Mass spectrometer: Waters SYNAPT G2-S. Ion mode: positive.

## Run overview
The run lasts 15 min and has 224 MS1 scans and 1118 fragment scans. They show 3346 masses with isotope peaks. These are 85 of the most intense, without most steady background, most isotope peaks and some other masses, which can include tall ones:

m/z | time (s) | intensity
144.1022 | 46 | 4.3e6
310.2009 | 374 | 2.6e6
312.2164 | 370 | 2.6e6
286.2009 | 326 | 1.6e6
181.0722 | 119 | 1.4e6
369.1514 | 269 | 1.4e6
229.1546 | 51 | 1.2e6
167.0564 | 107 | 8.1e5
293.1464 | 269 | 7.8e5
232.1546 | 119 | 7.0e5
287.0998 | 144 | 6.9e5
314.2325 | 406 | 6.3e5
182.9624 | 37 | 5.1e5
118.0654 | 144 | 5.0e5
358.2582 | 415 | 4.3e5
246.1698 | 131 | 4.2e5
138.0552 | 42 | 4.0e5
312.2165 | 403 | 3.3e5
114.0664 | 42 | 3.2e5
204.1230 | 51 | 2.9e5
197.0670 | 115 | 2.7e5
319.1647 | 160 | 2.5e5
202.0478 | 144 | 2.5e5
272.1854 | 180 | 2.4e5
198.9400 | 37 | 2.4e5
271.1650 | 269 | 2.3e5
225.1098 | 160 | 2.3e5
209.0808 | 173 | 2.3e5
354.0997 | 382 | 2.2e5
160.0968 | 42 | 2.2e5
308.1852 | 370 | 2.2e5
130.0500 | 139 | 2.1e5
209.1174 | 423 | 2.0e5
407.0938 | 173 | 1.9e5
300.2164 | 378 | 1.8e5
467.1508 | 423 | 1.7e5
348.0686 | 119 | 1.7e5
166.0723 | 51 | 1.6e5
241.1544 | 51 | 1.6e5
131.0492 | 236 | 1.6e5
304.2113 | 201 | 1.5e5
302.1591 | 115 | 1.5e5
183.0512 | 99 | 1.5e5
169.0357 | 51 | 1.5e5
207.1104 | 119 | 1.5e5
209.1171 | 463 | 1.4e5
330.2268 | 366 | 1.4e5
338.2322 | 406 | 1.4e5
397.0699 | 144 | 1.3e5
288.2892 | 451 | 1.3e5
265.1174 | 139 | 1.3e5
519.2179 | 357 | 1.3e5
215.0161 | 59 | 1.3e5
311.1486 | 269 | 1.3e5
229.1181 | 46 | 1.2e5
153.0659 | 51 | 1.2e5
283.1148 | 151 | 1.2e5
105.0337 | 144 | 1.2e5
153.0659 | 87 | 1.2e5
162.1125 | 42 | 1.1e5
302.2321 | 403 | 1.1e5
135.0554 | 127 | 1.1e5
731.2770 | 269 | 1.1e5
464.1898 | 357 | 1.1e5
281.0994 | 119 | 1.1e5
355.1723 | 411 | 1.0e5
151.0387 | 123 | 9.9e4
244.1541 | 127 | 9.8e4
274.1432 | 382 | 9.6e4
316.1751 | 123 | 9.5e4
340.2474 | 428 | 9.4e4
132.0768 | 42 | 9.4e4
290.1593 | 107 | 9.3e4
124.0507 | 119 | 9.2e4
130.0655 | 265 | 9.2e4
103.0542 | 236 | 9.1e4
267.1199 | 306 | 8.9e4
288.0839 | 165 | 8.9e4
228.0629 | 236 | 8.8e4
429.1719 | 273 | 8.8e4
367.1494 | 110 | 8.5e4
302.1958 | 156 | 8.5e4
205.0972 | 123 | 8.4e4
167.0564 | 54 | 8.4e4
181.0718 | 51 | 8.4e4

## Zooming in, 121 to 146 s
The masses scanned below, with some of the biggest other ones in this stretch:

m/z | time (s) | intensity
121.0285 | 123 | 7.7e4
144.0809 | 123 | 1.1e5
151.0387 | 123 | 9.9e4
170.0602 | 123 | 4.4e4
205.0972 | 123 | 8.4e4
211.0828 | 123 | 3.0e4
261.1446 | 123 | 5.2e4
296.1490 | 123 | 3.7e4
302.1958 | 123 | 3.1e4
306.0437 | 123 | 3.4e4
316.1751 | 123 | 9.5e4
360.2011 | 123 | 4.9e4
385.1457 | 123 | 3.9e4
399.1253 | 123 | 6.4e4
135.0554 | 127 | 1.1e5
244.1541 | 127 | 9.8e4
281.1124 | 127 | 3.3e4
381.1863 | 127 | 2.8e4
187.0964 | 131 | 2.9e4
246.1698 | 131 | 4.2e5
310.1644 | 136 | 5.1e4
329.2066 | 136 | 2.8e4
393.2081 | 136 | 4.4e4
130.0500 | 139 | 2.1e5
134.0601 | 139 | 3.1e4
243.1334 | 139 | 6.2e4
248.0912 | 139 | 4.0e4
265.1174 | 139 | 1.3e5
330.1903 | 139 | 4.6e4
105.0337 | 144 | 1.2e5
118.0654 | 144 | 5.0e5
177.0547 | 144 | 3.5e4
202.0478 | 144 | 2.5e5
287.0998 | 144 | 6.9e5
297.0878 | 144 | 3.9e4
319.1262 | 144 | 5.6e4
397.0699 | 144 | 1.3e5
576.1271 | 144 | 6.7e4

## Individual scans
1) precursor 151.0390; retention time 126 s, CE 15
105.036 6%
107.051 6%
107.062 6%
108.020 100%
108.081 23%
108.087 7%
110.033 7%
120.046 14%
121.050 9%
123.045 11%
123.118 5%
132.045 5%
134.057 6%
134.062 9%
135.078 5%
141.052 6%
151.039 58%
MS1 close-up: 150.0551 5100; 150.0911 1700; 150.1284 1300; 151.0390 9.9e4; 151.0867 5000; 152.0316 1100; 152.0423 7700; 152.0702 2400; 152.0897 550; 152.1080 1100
Best ion formula, uncertain: C8H7O3+.
Structure candidates for C8H6O3 [M+H]+, most likely first: 3-but-3-yn-2-yl-4-hydroxycyclobut-3-ene-1,2-dione, C#CC(C)c1c(O)c(=O)c1=O (0.14); 2-methoxy-6-oxabicyclo[3.2.1]octa-1,3,5(8)-trien-7-one, COc1ccc2cc1C(=O)O2 (0.08); 4-(hydroxymethylidene)-2-methoxycyclohex-2-en-5-yn-1-one, COC1=CC(=CO)C#CC1=O (0.08); 3-acetylcyclohexa-3,5-diene-1,2-dione, CC(=O)C1=CC=CC(=O)C1=O (0.07); none of these (0.63)
Peak formulas, by exact mass: 151.039: C8H7O3+ precursor; 123.045: C7H7O2+ (CO lost); 107.051: C7H7O+ (CO2 lost)

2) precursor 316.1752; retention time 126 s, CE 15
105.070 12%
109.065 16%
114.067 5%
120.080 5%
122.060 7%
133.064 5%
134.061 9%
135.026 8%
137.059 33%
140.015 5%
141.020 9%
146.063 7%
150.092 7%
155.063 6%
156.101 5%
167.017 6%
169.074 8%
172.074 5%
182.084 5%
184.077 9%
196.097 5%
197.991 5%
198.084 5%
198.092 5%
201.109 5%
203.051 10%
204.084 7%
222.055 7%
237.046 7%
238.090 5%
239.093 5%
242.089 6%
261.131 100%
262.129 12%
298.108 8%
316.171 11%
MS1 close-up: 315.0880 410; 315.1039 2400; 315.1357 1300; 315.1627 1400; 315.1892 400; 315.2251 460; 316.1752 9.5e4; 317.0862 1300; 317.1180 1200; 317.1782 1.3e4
Best ion formula, uncertain: C15H26NO6+. A better scan would help confirm this.

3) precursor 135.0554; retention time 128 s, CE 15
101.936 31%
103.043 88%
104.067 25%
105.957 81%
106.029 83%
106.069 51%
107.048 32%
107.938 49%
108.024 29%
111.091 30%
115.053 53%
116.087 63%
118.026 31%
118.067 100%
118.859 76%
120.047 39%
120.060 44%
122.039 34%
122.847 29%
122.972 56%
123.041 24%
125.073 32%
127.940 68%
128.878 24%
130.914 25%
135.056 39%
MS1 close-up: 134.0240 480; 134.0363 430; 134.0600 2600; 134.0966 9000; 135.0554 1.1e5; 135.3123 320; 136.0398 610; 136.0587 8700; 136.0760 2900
Ion formula C7H7N2O+; adduct and structure open. A better scan would help confirm this. Much of the strong signal is not assigned to this ion.

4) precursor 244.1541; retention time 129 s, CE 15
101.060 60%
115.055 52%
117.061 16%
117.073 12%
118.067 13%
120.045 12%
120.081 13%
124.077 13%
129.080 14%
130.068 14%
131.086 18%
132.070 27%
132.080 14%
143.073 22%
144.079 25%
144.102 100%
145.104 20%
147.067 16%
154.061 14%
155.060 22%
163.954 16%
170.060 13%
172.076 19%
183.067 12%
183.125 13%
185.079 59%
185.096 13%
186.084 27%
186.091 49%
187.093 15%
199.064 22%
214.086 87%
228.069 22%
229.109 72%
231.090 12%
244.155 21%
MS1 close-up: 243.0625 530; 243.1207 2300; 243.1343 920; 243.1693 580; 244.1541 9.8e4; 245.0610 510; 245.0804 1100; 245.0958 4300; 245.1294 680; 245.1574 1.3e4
Best ion formula, uncertain: C12H22NO4+.

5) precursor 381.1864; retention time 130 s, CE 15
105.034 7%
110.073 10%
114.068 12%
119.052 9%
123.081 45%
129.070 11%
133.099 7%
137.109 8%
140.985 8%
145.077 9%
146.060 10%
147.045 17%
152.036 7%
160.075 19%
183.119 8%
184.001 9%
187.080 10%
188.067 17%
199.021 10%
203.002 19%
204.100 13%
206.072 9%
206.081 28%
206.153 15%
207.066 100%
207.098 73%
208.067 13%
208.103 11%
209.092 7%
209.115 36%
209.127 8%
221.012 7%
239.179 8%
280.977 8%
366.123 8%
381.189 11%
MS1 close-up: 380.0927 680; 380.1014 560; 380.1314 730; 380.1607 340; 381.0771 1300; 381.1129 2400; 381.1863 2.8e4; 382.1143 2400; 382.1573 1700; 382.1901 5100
Low-mass fragments fit 137.109 C8H13N2+, 129.070 C10H9+. Tentative formulas, best first: C16H33N2O4S2+ 0.20. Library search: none.

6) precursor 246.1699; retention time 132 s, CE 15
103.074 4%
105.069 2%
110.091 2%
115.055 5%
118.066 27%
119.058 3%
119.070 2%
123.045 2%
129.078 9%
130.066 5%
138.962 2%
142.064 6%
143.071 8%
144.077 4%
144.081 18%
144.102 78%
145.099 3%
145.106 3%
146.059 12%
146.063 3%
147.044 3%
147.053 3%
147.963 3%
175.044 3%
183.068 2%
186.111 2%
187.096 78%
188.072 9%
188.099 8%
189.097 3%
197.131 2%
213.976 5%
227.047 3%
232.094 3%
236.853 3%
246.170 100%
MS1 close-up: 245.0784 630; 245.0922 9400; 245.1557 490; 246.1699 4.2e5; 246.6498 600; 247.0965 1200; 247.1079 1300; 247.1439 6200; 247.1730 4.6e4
Best ion formula, uncertain: C12H24NO4+.
Peak formulas, by exact mass: 246.170: C12H24NO4+ precursor; 187.096: C9H15O4+ (C3H9N lost); 144.102: C7H14NO2+; 144.081: C10H10N+; 143.071: C7H11O3+; 130.066: C9H8N+; 118.066: C8H8N+; 115.055: C9H7+; 103.074: C5H11O2+

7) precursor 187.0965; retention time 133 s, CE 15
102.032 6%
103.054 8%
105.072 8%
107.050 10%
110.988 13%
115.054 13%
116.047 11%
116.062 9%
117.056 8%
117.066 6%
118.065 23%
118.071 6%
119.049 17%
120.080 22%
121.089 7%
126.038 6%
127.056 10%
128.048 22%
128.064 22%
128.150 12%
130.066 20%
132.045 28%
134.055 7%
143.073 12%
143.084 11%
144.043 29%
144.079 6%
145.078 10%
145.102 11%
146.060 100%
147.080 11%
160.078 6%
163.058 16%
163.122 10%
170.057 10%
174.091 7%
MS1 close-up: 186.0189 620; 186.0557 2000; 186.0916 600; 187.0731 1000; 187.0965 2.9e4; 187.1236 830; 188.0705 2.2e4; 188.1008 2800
Comes out with scan 6, which has this ion among its fragments, so it may be a piece formed before the scan. From this scan alone: Low-mass fragments fit 118.065 C8H8N+. Formula: undetermined. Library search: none.

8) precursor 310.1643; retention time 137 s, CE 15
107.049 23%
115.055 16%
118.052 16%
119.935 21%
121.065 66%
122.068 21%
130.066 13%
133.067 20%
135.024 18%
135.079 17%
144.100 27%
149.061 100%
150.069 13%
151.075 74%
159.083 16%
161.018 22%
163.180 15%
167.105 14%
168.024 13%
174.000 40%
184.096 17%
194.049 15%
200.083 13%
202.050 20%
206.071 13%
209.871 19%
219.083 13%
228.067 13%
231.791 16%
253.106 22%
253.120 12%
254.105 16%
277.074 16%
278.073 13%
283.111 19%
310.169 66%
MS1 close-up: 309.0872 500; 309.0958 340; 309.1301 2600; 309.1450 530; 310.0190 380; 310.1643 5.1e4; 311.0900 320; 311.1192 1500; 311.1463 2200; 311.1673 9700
Ion formula C16H24NO5+; adduct and structure open. A better scan would help confirm this.

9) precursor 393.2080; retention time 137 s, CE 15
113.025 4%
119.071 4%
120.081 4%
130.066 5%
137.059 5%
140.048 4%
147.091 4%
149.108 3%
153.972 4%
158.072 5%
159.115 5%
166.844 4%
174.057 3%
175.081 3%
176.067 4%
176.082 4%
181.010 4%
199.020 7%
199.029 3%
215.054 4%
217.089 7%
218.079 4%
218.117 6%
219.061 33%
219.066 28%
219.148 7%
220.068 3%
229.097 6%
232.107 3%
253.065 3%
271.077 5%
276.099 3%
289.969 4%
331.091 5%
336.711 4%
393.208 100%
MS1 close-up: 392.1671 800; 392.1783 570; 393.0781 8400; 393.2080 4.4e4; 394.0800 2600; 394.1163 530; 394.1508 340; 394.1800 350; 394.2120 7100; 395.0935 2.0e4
Low-mass fragments fit 130.066 C9H8N+, 120.081 C8H10N+, 113.025 C5H5O3+. Formula: undetermined. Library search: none.

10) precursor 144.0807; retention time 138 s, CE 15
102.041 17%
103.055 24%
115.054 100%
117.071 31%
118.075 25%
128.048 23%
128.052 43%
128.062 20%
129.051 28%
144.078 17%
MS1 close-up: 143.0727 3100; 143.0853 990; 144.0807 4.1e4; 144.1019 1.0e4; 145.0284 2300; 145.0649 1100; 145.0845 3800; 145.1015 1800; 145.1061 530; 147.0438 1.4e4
Ion formula C10H10N+; adduct and structure open.
Peak formulas, by exact mass: 128.048: C9H6N+ (CH4 lost); 117.071: C9H9+ (HCN lost); 115.054: C9H7+ (CH3N lost); 103.055: C8H7+ (C2H3N lost)

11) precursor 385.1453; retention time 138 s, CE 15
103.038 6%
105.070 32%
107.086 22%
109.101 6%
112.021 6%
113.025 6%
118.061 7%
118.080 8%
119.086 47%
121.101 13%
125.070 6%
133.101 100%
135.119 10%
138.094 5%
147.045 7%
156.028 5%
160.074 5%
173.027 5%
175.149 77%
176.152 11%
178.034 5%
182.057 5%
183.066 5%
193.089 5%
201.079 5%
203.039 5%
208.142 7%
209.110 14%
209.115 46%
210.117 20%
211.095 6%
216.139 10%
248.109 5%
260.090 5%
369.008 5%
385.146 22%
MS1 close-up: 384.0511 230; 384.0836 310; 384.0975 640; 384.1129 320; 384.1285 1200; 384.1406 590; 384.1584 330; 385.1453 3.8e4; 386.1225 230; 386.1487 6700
Best ion formula, uncertain: C16H26NaO9+. A better scan would help confirm this.
Peak formulas, by exact mass: 385.146: C16H26NaO9+ precursor; 209.115: C10H18NaO3+; 183.066: C9H11O4+; 175.149: C13H19+; 147.045: C9H7O2+; 133.101: C10H13+; 121.101: C9H13+; 119.086: C9H11+; 109.101: C8H13+; 107.086: C8H11+; 105.070: C8H9+; 103.038: C4H7O3+

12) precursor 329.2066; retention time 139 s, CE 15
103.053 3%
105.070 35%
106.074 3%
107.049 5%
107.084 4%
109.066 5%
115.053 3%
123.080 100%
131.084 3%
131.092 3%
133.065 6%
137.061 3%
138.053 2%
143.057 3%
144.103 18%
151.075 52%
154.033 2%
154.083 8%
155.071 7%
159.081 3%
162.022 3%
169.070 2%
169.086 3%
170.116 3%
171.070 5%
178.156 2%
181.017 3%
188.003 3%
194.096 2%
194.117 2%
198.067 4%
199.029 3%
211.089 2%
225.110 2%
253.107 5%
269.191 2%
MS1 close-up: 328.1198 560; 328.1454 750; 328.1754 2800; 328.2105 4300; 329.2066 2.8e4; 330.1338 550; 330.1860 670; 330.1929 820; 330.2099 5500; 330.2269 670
Best ion formula, uncertain: C16H29N2O5+.
Peak formulas, by exact mass: 155.071: C8H11O3+; 151.075: C9H11O2+; 144.103: C7H14NO2+; 133.065: C9H9O+; 123.080: C8H11O+; 109.066: C7H9O+; 107.084: C8H11+; 107.049: C7H7O+; 105.070: C8H9+

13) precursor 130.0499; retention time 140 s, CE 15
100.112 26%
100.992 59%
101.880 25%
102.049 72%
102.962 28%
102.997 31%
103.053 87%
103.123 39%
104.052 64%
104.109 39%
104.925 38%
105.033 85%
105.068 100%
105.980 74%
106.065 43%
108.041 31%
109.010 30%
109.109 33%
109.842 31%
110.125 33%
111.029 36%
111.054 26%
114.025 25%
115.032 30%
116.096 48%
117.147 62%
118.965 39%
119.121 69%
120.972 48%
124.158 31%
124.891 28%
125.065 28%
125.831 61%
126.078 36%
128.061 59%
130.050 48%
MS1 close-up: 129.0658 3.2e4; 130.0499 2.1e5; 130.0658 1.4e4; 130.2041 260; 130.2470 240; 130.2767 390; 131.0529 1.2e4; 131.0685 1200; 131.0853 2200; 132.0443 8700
Best ion formula, uncertain: C5H8NO3+. Possibly formed in the source. Much of the strong signal is not assigned to this ion.

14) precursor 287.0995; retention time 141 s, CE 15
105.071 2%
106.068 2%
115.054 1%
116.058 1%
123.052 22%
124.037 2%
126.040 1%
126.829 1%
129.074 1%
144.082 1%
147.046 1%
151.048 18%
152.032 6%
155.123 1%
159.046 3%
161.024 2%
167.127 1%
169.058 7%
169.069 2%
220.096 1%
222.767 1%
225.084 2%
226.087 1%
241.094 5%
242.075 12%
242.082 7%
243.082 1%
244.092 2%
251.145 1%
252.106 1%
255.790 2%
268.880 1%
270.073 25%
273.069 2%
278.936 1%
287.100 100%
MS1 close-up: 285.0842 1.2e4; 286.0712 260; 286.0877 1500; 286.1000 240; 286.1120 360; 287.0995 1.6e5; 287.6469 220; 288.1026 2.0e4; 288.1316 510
Best structure, with high confidence: Phenylacetylglutamine, NC(=O)CCC(NC(=O)Cc1ccccc1)C(=O)O (C13H16N2O4, [M+Na]+). Class: Carboxylic acids and derivatives.
Structure candidates for C13H16N2O4 [M+Na]+, most likely first: Phenylacetylglutamine, NC(=O)CCC(NC(=O)Cc1ccccc1)C(=O)O (0.90); none of these (0.10)
Peak formulas, by exact mass: 287.100: C13H16N2NaO4+ precursor; 270.073: C13H13NNaO4+ (NH3 lost); 241.094: C12H14N2NaO2+ (CH2O2 lost); 169.058: C5H10N2NaO3+; 161.024: C9H5O3+; 152.032: C5H7NNaO3+; 151.048: C5H8N2NaO2+; 144.082: C10H10N+; 124.037: C4H7NNaO2+; 123.052: C4H8N2NaO+; 115.054: C9H7+; 105.071: C8H9+

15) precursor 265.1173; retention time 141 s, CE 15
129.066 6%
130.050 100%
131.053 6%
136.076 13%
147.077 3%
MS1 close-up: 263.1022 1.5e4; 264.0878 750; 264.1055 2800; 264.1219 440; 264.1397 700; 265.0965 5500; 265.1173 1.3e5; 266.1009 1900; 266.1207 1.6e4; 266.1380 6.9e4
Appears at about the same time as scan 14, and the two masses fit one molecule, C13H16N2O4, as [M+Na]+ there and [M+H]+ here. Best structure, with high confidence: Phenylacetylglutamine, NC(=O)CCC(NC(=O)Cc1ccccc1)C(=O)O (C13H16N2O4, [M+H]+).
Structure candidates for C13H16N2O4 [M+H]+, most likely first: Phenylacetylglutamine, NC(=O)CCC(NC(=O)Cc1ccccc1)C(=O)O (0.94); none of these (0.06)
Peak formulas, by exact mass: 136.076: C8H10NO+ (piece *NC(=O)Cc1ccccc1); 130.050: C5H8NO3+ (piece *C(CCC(N)=O)C(=O)O); 129.066: C5H9N2O2+

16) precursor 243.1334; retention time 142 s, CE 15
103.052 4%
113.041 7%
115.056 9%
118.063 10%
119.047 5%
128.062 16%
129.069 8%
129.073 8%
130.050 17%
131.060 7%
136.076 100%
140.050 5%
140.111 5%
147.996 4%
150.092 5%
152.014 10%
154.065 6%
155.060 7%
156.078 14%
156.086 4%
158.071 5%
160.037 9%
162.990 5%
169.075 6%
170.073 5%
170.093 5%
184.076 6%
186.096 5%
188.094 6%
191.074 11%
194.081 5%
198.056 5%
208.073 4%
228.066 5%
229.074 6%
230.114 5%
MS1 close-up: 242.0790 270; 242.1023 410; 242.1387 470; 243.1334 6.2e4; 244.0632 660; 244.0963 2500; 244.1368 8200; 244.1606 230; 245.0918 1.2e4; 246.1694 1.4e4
C11H19N2O4+; most likely C11H18N2O4 as [M+H]+. No structure assigned. A better scan would help confirm this.
Structure candidates for C11H18N2O4 [M+H]+, most likely first: C=CCCCC(=O)NC(CCC(N)=O)C(=O)O (in silico) (0.15); none of these (0.85)
Peak formulas, by exact mass: 194.081: C10H12NO3+; 155.060: C10H7N2+; 154.065: C11H8N+; 150.092: C9H12NO+ (C2H7NO3 lost); 140.050: C10H6N+; 136.076: C8H10NO+; 131.060: C8H7N2+; 130.050: C5H8NO3+; 129.069: C10H9+; 115.056: C9H7+

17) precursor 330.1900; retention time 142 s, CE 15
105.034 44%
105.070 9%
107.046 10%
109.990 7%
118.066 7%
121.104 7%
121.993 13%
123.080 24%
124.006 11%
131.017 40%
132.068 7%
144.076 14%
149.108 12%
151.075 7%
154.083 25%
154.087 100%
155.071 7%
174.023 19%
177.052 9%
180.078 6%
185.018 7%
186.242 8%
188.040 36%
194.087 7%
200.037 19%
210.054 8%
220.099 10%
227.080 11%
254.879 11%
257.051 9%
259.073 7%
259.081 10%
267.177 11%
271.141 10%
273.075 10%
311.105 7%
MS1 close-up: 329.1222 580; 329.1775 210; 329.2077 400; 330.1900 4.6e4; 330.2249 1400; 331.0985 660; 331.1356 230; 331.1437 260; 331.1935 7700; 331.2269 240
Ion formula C16H28NO6+; adduct and structure open. A better scan would help confirm this. Much of the strong signal is not assigned to this ion.

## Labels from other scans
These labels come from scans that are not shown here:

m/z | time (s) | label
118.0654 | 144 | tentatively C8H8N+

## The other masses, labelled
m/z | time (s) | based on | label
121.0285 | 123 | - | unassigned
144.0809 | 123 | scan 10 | C10H10N+
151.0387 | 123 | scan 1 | tentatively C8H7O3+
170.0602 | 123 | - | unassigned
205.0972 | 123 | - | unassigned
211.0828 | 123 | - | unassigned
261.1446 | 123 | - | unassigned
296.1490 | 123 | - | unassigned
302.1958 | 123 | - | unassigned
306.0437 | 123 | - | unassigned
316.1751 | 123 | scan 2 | tentatively C15H26NO6+
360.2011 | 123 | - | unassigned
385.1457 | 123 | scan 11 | tentatively C16H26NaO9+
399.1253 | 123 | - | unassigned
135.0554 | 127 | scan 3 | probably C7H7N2O+ (the spectrum may be mixed)
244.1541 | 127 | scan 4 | tentatively C12H22NO4+
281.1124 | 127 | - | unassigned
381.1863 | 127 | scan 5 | unassigned
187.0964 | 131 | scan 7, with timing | probably an in-source fragment of the molecule that gives 246.1698 (tentatively C12H24NO4+)
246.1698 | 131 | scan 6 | tentatively C12H24NO4+
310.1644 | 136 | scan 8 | probably C16H24NO5+
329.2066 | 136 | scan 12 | tentatively C16H29N2O5+
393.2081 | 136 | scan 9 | unassigned
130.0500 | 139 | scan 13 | tentatively C5H8NO3+ (the spectrum may be mixed)
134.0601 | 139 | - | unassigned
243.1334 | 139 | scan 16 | probably C11H18N2O4 [M+H]+
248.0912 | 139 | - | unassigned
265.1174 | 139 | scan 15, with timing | probably [M+H]+ of the molecule that gives 287.0998 (Phenylacetylglutamine)
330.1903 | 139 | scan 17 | probably C16H28NO6+ (the spectrum may be mixed)
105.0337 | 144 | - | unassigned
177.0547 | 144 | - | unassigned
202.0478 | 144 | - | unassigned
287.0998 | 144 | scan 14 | Phenylacetylglutamine, C13H16N2O4 [M+Na]+
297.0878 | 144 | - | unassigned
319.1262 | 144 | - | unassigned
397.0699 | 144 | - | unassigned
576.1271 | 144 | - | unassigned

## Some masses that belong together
- At 144 s, 2 masses probably come from one molecule, Phenylacetylglutamine (C13H16N2O4): 287.0998 [M+Na]+ and 265.1174 [M+H]+.